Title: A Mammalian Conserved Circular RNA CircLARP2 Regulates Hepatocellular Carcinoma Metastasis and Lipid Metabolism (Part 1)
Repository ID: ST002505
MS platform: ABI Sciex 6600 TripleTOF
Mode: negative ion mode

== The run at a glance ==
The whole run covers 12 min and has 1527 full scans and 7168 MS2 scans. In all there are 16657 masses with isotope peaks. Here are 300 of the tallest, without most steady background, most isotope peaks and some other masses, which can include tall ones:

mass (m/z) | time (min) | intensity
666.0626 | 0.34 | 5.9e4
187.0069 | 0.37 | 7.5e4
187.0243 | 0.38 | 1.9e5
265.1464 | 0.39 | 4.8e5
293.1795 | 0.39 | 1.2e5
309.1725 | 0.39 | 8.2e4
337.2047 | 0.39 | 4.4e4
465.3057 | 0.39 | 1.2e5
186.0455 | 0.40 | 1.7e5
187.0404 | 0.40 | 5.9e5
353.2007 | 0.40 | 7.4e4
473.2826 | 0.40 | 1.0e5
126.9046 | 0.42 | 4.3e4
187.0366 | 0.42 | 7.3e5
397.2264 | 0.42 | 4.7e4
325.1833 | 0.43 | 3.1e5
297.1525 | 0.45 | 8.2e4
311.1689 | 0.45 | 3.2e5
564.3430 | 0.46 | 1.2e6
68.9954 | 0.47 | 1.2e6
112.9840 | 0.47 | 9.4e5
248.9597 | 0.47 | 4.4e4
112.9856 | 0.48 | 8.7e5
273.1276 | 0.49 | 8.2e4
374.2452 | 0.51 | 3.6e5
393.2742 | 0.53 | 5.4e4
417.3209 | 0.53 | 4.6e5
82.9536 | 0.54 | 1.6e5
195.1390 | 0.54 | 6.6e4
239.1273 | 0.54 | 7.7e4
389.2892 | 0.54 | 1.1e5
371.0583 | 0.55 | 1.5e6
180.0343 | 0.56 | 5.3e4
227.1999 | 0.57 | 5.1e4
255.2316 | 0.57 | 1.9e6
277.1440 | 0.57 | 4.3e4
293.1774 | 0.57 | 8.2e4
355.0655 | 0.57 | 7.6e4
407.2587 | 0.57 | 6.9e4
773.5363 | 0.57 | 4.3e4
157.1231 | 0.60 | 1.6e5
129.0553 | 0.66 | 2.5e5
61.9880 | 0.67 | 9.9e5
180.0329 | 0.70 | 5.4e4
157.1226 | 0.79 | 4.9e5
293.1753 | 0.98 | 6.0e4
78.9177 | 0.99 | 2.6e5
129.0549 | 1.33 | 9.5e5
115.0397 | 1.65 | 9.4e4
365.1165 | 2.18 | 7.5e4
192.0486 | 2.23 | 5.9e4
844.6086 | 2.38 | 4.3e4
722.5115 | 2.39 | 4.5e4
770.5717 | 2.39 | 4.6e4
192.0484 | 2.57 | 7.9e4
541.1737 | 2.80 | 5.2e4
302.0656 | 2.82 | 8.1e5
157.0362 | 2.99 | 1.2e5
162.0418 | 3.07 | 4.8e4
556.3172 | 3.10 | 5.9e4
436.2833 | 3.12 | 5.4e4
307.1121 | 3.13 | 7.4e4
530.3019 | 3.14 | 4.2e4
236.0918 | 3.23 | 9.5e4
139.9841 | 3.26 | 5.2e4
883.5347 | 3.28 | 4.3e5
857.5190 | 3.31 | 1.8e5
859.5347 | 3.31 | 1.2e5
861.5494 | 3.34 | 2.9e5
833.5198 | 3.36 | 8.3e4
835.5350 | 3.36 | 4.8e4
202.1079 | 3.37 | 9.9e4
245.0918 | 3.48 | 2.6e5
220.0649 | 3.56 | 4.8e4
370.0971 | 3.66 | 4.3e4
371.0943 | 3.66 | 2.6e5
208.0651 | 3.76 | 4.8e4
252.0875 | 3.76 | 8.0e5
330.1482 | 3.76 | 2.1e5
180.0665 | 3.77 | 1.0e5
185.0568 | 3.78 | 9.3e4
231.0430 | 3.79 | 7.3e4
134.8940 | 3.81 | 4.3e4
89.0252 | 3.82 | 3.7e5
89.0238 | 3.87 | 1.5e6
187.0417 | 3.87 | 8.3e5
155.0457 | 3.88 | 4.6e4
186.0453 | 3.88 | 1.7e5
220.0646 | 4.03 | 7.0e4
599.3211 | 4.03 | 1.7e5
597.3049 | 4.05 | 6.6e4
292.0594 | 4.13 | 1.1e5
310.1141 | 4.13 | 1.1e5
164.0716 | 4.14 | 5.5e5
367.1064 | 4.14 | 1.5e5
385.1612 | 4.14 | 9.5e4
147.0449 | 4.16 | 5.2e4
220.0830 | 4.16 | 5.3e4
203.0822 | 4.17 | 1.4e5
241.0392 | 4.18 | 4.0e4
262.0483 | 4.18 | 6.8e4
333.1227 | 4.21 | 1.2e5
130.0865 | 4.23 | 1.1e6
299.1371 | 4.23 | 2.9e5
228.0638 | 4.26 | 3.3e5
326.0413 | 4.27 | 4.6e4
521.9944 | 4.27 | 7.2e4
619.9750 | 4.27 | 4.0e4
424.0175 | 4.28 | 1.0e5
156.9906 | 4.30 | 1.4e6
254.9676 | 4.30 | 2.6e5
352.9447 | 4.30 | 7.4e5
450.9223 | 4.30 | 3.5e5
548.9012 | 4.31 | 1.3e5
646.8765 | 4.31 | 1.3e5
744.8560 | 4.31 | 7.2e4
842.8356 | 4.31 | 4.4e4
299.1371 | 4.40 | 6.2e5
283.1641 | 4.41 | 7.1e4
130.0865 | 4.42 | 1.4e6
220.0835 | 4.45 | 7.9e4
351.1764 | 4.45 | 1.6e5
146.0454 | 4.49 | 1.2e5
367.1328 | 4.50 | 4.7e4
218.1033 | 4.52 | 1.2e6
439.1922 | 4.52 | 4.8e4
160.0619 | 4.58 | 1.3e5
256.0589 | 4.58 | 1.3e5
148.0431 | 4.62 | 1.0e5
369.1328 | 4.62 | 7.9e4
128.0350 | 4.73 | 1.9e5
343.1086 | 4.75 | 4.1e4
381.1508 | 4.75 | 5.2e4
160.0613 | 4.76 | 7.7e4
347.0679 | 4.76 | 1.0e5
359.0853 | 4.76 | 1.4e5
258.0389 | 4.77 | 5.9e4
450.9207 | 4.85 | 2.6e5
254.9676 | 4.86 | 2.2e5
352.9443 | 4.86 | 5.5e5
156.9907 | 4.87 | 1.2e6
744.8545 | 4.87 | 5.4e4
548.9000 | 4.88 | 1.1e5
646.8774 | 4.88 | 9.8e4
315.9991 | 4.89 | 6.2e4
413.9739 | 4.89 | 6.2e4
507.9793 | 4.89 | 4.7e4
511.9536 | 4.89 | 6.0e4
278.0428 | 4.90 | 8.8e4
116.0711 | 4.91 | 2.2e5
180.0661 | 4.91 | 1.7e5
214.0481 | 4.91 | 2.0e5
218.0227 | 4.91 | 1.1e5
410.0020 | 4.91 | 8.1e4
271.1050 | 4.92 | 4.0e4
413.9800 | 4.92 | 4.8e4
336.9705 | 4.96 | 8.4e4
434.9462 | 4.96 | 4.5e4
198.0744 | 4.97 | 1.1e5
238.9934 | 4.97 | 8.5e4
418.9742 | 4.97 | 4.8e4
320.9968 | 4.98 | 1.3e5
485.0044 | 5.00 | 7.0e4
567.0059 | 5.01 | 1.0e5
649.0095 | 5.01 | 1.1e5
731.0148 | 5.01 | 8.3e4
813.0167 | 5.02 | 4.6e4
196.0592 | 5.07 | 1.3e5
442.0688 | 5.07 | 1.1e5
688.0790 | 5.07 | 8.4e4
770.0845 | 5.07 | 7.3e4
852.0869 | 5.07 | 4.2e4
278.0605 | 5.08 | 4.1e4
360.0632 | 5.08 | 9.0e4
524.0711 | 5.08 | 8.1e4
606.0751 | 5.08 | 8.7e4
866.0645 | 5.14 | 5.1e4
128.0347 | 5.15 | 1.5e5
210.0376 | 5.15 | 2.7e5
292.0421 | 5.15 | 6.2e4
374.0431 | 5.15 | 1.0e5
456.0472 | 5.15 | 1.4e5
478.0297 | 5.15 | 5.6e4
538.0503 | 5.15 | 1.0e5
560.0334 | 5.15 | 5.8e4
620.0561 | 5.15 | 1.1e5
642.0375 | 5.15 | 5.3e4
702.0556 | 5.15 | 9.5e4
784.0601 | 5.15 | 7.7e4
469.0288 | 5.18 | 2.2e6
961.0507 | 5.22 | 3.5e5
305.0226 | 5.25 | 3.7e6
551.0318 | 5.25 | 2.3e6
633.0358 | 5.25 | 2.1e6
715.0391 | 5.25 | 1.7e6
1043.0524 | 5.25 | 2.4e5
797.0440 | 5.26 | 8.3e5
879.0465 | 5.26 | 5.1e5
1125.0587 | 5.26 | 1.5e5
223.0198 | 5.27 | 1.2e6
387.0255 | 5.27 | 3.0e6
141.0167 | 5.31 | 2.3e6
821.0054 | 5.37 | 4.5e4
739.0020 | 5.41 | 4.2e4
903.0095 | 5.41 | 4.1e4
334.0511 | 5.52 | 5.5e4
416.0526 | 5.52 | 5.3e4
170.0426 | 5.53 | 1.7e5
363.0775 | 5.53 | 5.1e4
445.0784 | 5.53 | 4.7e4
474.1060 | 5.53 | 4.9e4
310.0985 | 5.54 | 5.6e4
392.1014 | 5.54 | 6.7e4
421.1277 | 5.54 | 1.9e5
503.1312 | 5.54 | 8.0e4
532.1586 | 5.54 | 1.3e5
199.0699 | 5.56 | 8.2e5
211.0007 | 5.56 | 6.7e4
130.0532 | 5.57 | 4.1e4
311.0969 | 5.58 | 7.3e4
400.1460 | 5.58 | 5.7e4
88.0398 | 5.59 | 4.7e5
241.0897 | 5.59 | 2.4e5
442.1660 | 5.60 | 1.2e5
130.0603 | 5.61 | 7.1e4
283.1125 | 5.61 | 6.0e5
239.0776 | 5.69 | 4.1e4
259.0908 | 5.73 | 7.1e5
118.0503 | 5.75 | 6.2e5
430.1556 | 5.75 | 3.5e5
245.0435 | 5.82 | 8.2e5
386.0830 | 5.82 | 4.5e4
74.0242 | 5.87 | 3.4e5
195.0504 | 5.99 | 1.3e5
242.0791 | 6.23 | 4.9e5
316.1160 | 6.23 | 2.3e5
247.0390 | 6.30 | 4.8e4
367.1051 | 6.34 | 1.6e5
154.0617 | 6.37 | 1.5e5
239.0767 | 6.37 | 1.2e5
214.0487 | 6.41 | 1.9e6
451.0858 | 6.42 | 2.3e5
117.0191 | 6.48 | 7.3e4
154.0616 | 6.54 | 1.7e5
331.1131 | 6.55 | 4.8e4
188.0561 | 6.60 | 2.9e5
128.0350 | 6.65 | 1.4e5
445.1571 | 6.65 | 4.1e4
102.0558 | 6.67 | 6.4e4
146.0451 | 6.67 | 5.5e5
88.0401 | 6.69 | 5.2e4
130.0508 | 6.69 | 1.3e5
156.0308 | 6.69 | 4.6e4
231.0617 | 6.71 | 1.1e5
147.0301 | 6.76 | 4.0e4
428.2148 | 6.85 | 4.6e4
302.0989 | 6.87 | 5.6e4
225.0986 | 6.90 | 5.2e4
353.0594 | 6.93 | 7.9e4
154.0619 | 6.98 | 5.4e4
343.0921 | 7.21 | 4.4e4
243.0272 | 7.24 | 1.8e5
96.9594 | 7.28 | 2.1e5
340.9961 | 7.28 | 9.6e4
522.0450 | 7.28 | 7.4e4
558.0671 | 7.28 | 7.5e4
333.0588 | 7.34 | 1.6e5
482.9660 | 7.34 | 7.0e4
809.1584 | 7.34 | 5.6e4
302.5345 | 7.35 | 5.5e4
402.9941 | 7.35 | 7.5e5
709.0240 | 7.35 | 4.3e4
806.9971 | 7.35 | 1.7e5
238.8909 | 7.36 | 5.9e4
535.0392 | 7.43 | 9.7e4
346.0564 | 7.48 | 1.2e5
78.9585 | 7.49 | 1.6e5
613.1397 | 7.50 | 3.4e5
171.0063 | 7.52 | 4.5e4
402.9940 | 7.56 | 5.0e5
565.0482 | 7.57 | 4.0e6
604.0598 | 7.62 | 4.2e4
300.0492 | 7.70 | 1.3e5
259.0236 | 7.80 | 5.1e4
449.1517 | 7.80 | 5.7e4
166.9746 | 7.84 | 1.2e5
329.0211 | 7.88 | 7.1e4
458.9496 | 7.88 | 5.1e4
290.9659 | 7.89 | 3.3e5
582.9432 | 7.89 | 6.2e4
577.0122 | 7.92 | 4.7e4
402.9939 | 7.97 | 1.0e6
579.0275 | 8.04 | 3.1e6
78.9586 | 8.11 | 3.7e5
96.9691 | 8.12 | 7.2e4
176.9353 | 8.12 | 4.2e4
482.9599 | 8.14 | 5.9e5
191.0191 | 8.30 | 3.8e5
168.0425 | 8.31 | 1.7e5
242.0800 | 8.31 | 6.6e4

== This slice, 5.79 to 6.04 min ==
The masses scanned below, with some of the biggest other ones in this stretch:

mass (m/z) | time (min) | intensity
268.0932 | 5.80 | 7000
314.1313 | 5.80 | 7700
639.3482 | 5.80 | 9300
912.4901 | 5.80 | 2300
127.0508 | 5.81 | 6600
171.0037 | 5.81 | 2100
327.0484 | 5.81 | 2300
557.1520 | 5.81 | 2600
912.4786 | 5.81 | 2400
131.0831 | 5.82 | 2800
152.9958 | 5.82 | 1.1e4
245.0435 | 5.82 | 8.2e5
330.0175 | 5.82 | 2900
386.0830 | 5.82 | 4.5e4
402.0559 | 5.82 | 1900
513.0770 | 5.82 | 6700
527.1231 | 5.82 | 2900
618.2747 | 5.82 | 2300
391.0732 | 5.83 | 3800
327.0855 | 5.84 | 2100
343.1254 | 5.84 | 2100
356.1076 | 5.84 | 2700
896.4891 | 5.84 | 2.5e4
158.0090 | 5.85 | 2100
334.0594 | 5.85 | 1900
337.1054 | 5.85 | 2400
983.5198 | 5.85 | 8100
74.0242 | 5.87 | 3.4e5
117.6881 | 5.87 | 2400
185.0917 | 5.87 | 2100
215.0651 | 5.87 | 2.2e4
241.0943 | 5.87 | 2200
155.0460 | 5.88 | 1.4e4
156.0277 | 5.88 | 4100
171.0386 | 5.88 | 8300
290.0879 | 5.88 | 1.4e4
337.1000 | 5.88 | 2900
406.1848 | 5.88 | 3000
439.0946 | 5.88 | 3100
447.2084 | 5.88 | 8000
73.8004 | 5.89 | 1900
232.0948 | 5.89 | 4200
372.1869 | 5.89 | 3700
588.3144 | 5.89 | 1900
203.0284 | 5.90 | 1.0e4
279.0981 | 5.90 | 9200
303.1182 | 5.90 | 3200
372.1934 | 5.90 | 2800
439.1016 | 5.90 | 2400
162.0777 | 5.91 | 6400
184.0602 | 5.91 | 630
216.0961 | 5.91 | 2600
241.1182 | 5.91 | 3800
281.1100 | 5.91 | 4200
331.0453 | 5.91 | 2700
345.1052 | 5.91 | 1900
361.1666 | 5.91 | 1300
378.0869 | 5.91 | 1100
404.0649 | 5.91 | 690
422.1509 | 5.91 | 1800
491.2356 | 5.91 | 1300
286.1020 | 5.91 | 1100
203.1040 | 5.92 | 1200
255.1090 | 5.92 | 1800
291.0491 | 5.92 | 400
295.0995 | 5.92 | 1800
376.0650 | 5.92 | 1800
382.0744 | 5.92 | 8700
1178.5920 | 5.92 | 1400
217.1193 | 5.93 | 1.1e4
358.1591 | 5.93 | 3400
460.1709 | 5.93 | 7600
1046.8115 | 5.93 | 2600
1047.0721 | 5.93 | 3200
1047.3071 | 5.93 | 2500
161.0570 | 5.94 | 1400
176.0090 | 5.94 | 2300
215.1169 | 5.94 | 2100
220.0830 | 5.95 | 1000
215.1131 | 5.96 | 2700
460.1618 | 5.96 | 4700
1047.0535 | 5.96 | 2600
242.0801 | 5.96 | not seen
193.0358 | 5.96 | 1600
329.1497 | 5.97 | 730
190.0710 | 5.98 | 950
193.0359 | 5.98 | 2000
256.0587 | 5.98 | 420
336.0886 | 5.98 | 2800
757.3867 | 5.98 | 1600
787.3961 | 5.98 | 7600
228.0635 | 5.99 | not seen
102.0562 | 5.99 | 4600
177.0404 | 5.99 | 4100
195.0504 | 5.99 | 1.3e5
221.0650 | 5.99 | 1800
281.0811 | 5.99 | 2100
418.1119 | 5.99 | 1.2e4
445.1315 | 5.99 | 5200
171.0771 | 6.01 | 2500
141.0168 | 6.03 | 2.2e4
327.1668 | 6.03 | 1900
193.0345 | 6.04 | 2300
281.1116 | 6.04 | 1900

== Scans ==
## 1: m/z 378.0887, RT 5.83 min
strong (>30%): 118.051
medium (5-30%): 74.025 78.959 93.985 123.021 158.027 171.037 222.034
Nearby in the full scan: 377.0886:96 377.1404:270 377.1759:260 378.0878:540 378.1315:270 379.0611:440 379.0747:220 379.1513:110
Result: Tentative formulas, best first: C14H22NO7P2- 0.34. Low-mass fragments fit 118.051 C4H8NO3-, 74.025 C2H4NO2-. Possible markers: 74.025 (glycinate).

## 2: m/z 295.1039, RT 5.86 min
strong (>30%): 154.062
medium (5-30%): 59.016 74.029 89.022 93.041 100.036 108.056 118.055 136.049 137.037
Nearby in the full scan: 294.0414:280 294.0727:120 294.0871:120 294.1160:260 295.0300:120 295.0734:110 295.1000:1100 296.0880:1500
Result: C12H15N4O5-; most likely C12H16N4O5 as [M-H]-. No structure assigned. A better scan would help confirm this.
Peak assignments:
154.062: C6H8N3O2- (loss of C6H7NO3)
108.056: C5H6N3- (loss of C7H9NO5)

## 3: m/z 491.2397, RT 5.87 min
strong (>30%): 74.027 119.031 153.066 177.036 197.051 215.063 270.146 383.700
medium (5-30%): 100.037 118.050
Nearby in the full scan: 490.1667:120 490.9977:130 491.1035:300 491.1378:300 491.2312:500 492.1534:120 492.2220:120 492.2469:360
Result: Low-mass fragments fit 118.050 C4H8NO3-.

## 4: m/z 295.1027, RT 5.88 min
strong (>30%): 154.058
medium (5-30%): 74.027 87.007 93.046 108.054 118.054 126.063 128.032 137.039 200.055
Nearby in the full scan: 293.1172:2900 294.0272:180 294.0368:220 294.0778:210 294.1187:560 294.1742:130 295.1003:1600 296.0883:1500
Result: Best ion formula, uncertain: C12H15N4O5-. A better scan would help confirm this.
Peak assignments:
93.046: C5H5N2-

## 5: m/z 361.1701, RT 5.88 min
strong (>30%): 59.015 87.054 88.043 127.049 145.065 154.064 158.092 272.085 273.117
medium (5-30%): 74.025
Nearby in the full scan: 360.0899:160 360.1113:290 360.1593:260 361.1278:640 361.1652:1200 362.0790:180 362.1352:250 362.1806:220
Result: Precursor loses C8H13NO5 to 158.092. Low-mass fragments fit 74.025 C2H4NO2-, 59.015 C2H3O2-. Possible markers: 74.025 (glycinate).

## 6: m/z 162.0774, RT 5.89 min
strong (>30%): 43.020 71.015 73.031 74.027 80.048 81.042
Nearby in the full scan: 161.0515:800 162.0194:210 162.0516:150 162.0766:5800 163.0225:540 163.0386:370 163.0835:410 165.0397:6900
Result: Best ion formula, uncertain: C6H12NO4-.

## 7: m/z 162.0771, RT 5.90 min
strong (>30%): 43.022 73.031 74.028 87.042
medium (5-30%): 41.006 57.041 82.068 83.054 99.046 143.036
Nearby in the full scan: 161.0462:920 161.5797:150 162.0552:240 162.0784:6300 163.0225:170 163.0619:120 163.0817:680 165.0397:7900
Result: Ion formula C6H12NO4-; adduct and structure open. A better scan would help confirm this. Much of the strong signal is not assigned to this ion.

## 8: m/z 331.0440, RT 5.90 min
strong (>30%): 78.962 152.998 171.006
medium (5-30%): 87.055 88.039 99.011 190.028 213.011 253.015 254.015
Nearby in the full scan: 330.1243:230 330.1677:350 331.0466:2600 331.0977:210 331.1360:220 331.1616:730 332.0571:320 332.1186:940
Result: C9H16O11P-; most likely C9H17O11P as [M-H]-. No structure assigned. Much of the strong signal is not assigned to this ion.

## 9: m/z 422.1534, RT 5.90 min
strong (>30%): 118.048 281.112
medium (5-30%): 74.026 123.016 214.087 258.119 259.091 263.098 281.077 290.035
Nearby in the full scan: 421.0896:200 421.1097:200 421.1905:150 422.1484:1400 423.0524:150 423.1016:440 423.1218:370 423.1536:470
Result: Tentative formulas, best first: C20H22F2N3O5- 0.13. Low-mass fragments fit 74.026 C2H4NO2-.

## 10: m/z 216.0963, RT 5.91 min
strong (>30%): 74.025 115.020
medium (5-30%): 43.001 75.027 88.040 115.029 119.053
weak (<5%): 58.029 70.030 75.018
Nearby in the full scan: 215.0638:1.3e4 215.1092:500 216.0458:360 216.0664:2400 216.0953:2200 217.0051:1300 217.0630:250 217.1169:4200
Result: Low-mass fragments fit 88.040 C3H6NO2-, 74.025 C2H4NO2-. Possible markers: 74.025 (glycinate). The spectrum may be mixed.

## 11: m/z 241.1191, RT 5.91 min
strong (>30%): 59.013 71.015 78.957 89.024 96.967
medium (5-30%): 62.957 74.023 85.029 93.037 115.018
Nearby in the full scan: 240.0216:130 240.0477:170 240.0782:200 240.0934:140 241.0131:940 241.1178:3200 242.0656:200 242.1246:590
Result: Low-mass fragments fit 89.024 C3H5O3-, 74.023 C2H4NO2-, 59.013 C2H3O2-. Possible markers: 89.024 (lactate), 74.023 (glycinate).

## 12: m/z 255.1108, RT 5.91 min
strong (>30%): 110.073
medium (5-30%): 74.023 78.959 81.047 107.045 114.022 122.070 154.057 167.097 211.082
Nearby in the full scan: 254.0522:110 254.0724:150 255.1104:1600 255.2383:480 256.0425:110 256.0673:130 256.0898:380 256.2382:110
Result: Best ion formula, uncertain: C10H15N4O4-. A better scan would help confirm this.
Peak assignments:
211.082: C8H11N4O3- (loss of C2H4O)
110.073: C5H8N3- (loss of C5H7NO4)
107.045: C2H7N2O3- (loss of C8H8N2O)
81.047: C4H5N2- (loss of C6H10N2O4)
Candidates for C10H16N4O4 [M-H]-, with the chance of each:
Thr-His, CC(O)C(N)C(=O)NC(Cc1cnc[nH]1)C(=O)O: 0.21
none of these: 0.79

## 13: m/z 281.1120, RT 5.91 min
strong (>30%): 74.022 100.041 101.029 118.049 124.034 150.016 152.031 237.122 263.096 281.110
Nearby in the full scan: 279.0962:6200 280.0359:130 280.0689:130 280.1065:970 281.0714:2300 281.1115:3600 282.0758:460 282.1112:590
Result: Precursor loses CO2 to 237.122. Low-mass fragments fit 100.041 C4H6NO2-.

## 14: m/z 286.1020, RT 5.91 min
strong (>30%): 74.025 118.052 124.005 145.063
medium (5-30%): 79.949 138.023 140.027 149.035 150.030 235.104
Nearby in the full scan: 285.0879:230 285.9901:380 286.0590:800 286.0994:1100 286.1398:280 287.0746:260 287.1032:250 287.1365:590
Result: Tentative formulas, best first: C12H14F2N3O3- 0.41. Low-mass fragments fit 74.025 C2H4NO2-. Possible markers: 74.025 (glycinate). The spectrum may be mixed.

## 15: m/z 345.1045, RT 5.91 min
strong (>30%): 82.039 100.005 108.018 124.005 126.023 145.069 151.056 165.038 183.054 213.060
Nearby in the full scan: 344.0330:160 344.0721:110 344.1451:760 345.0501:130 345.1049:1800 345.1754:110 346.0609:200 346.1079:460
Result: Precursor loses C5H8O4 to 213.060. Low-mass fragments fit 100.005 C3H2NO3-.

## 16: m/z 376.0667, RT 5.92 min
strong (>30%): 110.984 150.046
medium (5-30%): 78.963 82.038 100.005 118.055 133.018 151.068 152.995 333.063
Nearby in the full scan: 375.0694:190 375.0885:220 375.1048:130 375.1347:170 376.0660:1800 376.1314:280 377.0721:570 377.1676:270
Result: Low-mass fragments fit 100.005 C3H2NO3-.

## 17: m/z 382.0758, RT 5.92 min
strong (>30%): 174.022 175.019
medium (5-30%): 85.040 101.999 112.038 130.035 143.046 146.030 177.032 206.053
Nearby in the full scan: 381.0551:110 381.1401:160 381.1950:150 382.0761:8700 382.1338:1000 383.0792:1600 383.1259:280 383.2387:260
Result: Low-mass fragments fit 85.040 C3H5N2O-.

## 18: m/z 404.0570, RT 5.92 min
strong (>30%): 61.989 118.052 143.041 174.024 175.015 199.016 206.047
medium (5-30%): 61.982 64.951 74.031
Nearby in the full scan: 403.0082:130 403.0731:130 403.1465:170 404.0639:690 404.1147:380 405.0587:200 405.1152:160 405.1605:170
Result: Tentative formulas, best first: C17H14N3O7S- 0.39.

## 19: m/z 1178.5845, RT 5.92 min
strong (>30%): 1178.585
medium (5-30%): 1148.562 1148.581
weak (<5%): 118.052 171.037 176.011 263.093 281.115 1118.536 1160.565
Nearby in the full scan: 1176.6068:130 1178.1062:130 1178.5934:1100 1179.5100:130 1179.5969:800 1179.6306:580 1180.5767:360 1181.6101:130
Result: Precursor loses H2O to 1160.565.

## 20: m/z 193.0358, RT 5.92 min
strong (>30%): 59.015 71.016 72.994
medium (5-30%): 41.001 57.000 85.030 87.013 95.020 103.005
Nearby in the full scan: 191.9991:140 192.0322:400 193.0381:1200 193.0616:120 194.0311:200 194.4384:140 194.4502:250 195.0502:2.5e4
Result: Ion formula C6H9O7-; adduct and structure open. A better scan would help confirm this.

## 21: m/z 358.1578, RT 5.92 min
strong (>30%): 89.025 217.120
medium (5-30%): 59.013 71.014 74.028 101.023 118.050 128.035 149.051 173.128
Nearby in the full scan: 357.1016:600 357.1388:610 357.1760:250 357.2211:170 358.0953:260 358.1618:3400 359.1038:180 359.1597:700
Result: Low-mass fragments fit 118.050 C4H8NO3-, 71.014 C3H3O2-, 59.013 C2H3O2-.

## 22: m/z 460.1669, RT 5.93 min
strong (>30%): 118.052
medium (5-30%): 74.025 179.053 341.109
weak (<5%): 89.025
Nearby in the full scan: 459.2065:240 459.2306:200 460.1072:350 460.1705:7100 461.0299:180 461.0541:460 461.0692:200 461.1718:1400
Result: Best ion formula, uncertain: C16H30NO14-.
Peak assignments:
341.109: C12H21O11- (loss of C4H9NO3)
118.052: C4H8NO3-
89.025: C3H5O3-
74.025: C2H4NO2-

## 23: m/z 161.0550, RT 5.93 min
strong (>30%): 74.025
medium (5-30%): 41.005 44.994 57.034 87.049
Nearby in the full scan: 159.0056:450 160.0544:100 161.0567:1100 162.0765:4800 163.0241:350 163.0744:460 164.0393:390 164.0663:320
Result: Low-mass fragments fit 74.025 C2H4NO2-, 57.034 C3H5O-. Possible markers: 74.025 (glycinate).

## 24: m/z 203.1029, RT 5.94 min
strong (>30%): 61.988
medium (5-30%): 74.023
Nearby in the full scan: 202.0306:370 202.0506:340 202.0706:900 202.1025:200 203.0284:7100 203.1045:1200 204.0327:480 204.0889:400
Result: Ion formula C8H15N2O4-; adduct and structure open. A better scan would help confirm this. The spectrum may be mixed.
Peak assignments:
74.023: C2H4NO2- (loss of C6H11NO2)

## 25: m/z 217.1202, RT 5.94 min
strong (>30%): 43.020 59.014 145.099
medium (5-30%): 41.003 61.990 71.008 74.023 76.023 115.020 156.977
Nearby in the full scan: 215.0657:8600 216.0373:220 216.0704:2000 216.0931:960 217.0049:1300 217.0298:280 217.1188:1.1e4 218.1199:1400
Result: Ion formula C9H17N2O4-; adduct and structure open. A better scan would help confirm this.
Peak assignments:
145.099: C6H13N2O2- (loss of C3H4O2)
74.023: C2H4NO2- (loss of C7H13NO2)
59.014: C2H3O2- (loss of C7H14N2O2)
43.020: C2H3O- (loss of C7H14N2O3)
41.003: C2HO- (loss of C7H16N2O3)

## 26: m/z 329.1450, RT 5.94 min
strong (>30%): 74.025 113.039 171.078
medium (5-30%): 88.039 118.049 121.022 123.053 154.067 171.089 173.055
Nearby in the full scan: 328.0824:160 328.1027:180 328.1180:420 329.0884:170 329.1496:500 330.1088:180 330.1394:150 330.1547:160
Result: Low-mass fragments fit 173.055 C6H9N2O4-, 74.025 C2H4NO2-. Possible markers: 74.025 (glycinate).

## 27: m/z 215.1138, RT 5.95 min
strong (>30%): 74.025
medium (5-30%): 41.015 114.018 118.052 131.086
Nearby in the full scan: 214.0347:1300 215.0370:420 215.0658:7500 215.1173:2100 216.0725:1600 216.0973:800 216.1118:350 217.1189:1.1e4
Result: Low-mass fragments fit 114.018 C4H4NO3-, 74.025 C2H4NO2-. Possible markers: 74.025 (glycinate).

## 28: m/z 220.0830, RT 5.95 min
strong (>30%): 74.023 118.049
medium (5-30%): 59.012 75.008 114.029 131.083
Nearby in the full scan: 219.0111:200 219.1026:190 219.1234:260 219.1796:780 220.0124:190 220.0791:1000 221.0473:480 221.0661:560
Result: C8H14NO6-; most likely C8H15NO6 as [M-H]-. No structure assigned.
Peak assignments:
75.008: C2H3O3- (loss of C6H11NO3)
74.023: C2H4NO2- (loss of C6H10O4)

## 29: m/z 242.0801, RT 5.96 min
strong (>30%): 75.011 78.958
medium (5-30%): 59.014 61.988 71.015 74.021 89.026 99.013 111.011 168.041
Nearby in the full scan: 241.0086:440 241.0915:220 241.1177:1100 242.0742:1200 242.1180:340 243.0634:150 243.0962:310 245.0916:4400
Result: Ion formula C7H17NO6P-; adduct and structure open. Likely class: Organic phosphoric acids and derivatives. A better scan would help confirm this.
Peak assignments:
78.958: O3P- (loss of C7H17NO3)
59.014: C2H3O2- (loss of C5H14NO4P)

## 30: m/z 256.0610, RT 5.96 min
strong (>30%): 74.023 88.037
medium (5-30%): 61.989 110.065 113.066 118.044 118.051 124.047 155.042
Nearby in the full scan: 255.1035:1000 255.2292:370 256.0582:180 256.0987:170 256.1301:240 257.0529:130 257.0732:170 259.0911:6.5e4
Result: Best ion formula, uncertain: C8H15ClNO6-. This ion alone may not settle the call. The spectrum may be mixed.

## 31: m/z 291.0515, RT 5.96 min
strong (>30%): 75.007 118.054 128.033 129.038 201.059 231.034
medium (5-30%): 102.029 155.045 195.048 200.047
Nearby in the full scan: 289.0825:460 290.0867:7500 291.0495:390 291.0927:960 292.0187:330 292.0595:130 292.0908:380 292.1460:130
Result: Best ion formula, uncertain: C7H16O10P-. This ion alone may not settle the call. Much of the strong signal is not assigned to this ion. The spectrum may be mixed.

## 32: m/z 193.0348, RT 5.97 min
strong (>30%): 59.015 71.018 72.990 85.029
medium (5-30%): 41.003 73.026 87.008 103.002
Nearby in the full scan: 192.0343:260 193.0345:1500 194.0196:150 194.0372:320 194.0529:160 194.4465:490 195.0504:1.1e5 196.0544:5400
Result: Low-mass fragments fit 87.008 C3H3O3-, 59.015 C2H3O2-, 41.003 C2HO-.

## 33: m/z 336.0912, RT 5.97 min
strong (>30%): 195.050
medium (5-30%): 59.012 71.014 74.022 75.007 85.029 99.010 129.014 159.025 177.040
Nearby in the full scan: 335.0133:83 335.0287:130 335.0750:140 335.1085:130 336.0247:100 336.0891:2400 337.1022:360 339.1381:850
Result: Ion formula C12H18NO10-; adduct and structure open. Likely class: Carboxylic acids and derivatives. This ion alone may not settle the call.
Peak assignments:
195.050: C6H11O7- (loss of C6H7NO3)
177.040: C6H9O6- (loss of C6H9NO4)
99.010: C4H3O3-
85.029: C4H5O2-
71.014: C3H3O2-

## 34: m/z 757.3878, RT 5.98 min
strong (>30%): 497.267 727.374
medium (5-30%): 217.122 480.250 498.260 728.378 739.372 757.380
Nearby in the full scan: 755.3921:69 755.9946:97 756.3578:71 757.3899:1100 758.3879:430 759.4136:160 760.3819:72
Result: Precursor loses H2O to 739.372, CH2O to 727.374.

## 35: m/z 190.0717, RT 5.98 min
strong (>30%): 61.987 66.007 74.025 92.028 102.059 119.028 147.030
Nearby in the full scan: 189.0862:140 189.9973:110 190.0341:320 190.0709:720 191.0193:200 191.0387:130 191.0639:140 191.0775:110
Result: Best ion formula, uncertain: C7H12NO5-. A better scan would help confirm this. Much of the strong signal is not assigned to this ion. The spectrum may be mixed.

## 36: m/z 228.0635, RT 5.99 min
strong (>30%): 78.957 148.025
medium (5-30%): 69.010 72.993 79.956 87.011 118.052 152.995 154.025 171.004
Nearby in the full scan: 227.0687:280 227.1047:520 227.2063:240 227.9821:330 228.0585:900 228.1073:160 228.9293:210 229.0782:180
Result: Low-mass fragments fit 72.993 C2HO3-, 69.010 C2HN2O-.

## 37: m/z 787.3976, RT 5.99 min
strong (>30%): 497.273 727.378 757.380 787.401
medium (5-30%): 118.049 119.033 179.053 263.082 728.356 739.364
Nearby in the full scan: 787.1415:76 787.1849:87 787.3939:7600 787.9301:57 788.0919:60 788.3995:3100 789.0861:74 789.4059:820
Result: Precursor loses CH2O to 757.380, C2H4O2 to 727.378.

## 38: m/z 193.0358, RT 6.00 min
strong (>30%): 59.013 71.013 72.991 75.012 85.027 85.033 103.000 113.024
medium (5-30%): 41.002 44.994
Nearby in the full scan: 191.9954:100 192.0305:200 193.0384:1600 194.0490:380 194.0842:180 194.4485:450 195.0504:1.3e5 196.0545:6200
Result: Ion formula C6H9O7-; adduct and structure open. A better scan would help confirm this.
Peak assignments:
113.024: C5H5O3- (loss of CH4O4)
71.013: C3H3O2- (loss of C3H6O5)
59.013: C2H3O2- (loss of C4H6O5)
41.002: C2HO- (loss of C4H8O6)

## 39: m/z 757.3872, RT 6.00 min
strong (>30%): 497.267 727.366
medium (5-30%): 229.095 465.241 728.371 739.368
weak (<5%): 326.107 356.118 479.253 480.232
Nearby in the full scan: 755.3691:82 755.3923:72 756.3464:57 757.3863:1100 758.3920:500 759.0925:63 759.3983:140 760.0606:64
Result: No annotation.

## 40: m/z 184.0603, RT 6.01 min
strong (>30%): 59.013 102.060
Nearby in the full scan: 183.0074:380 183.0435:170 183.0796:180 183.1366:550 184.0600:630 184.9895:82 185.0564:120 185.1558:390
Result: Best ion formula, uncertain: C6H11NNaO4-. This ion alone may not settle the call. The spectrum may be mixed.
Peak assignments:
59.013: C2H3O2- (loss of C4H8NNaO2)

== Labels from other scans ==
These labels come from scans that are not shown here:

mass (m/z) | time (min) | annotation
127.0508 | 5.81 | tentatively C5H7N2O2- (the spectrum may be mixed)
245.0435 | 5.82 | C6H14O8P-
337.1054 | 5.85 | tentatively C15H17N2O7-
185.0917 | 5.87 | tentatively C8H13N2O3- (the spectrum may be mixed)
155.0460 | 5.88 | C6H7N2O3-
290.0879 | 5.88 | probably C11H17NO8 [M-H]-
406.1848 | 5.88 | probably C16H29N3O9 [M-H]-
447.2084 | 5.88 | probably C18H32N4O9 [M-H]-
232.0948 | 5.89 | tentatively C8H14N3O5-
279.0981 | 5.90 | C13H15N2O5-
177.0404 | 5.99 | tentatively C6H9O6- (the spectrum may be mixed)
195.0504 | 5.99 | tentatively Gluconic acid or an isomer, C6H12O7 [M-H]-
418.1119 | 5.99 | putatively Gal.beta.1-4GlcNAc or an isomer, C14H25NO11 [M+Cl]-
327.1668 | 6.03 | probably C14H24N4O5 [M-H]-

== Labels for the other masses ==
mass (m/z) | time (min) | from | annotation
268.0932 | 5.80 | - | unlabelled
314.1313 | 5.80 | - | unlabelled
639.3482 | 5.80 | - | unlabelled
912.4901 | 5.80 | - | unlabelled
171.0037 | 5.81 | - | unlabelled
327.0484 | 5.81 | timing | probably [M-H+CH3COONa]- of the molecule that gives 245.0435 (C6H15O8P)
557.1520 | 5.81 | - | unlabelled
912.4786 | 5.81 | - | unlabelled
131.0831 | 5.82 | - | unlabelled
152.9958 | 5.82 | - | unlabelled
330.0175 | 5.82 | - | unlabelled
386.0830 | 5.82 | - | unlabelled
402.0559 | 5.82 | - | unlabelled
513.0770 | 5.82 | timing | probably [2M+Na-2H]- of the molecule that gives 245.0435 (C6H15O8P)
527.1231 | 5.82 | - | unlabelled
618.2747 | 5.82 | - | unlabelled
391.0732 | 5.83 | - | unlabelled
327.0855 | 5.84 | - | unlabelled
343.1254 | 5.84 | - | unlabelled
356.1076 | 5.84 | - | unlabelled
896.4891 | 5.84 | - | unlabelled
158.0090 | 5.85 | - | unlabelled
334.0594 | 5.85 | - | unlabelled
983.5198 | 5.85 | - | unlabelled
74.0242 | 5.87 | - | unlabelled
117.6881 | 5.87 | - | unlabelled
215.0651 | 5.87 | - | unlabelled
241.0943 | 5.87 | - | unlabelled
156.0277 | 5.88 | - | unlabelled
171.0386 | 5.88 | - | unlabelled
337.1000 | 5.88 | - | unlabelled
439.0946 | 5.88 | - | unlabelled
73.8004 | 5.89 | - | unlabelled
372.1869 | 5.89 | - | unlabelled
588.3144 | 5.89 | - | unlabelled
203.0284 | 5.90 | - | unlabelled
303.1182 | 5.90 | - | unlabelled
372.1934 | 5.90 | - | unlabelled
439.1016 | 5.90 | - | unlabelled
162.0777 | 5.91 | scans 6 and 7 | tentatively C6H12NO4-
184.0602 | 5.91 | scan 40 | tentatively C6H11NNaO4- (the spectrum may be mixed)
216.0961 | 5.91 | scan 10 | unlabelled
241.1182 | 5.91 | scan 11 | unlabelled
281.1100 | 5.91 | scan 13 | unlabelled
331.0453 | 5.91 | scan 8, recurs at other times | probably C9H17O11P [M-H]- (the spectrum may be mixed) (perhaps background, or a peak's tail)
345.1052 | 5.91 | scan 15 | unlabelled
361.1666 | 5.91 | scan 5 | unlabelled
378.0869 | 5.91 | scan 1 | unlabelled
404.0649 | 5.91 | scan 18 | unlabelled
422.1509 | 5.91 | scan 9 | unlabelled
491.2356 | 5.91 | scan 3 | unlabelled
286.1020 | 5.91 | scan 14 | unlabelled
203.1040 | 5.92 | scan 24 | probably C8H15N2O4- (the spectrum may be mixed)
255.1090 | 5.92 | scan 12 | tentatively C10H15N4O4-
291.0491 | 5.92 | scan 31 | tentatively C7H16O10P- (the spectrum may be mixed)
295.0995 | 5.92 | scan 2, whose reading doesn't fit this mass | unlabelled
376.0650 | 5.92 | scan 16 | unlabelled
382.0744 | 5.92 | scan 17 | unlabelled
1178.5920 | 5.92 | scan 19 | unlabelled
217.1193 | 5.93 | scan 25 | probably C9H17N2O4-
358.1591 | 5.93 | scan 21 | unlabelled
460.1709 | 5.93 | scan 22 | tentatively C16H30NO14-
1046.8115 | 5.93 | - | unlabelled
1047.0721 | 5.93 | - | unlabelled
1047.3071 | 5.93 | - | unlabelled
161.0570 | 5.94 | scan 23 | unlabelled
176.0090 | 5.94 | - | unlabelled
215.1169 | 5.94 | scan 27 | unlabelled
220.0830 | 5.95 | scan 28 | probably C8H15NO6 [M-H]-
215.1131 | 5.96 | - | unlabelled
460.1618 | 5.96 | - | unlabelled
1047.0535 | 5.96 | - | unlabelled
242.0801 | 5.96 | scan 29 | probably C7H17NO6P- (not in the survey scan, so doubtful)
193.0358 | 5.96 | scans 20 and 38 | probably C6H9O7-
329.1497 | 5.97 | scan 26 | unlabelled
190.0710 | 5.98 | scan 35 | tentatively C7H12NO5- (the spectrum may be mixed)
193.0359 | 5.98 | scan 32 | unlabelled
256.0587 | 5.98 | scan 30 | tentatively C8H15ClNO6- (the spectrum may be mixed)
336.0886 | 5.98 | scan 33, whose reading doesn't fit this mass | unlabelled
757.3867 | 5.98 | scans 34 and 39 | unlabelled
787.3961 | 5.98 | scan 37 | unlabelled
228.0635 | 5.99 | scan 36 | unlabelled
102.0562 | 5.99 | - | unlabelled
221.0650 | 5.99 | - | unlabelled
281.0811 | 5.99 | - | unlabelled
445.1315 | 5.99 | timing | probably [M+NO3]- of the molecule that gives 418.1119 (putatively Gal.beta.1-4GlcNAc or an isomer)
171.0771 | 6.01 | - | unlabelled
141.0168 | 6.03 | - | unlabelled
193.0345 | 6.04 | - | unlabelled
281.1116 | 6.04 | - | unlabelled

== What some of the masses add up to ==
- At 5.82 min, 3 masses probably come from one molecule, C6H15O8P: 245.0435 [M-H]-, 327.0484 [M-H+CH3COONa]- and 513.0770 [2M+Na-2H]-.
- At 5.99 min, 2 masses probably come from one molecule, putatively Gal.beta.1-4GlcNAc or an isomer (C14H25NO11): 418.1119 [M+Cl]- and 445.1315 [M+NO3]-.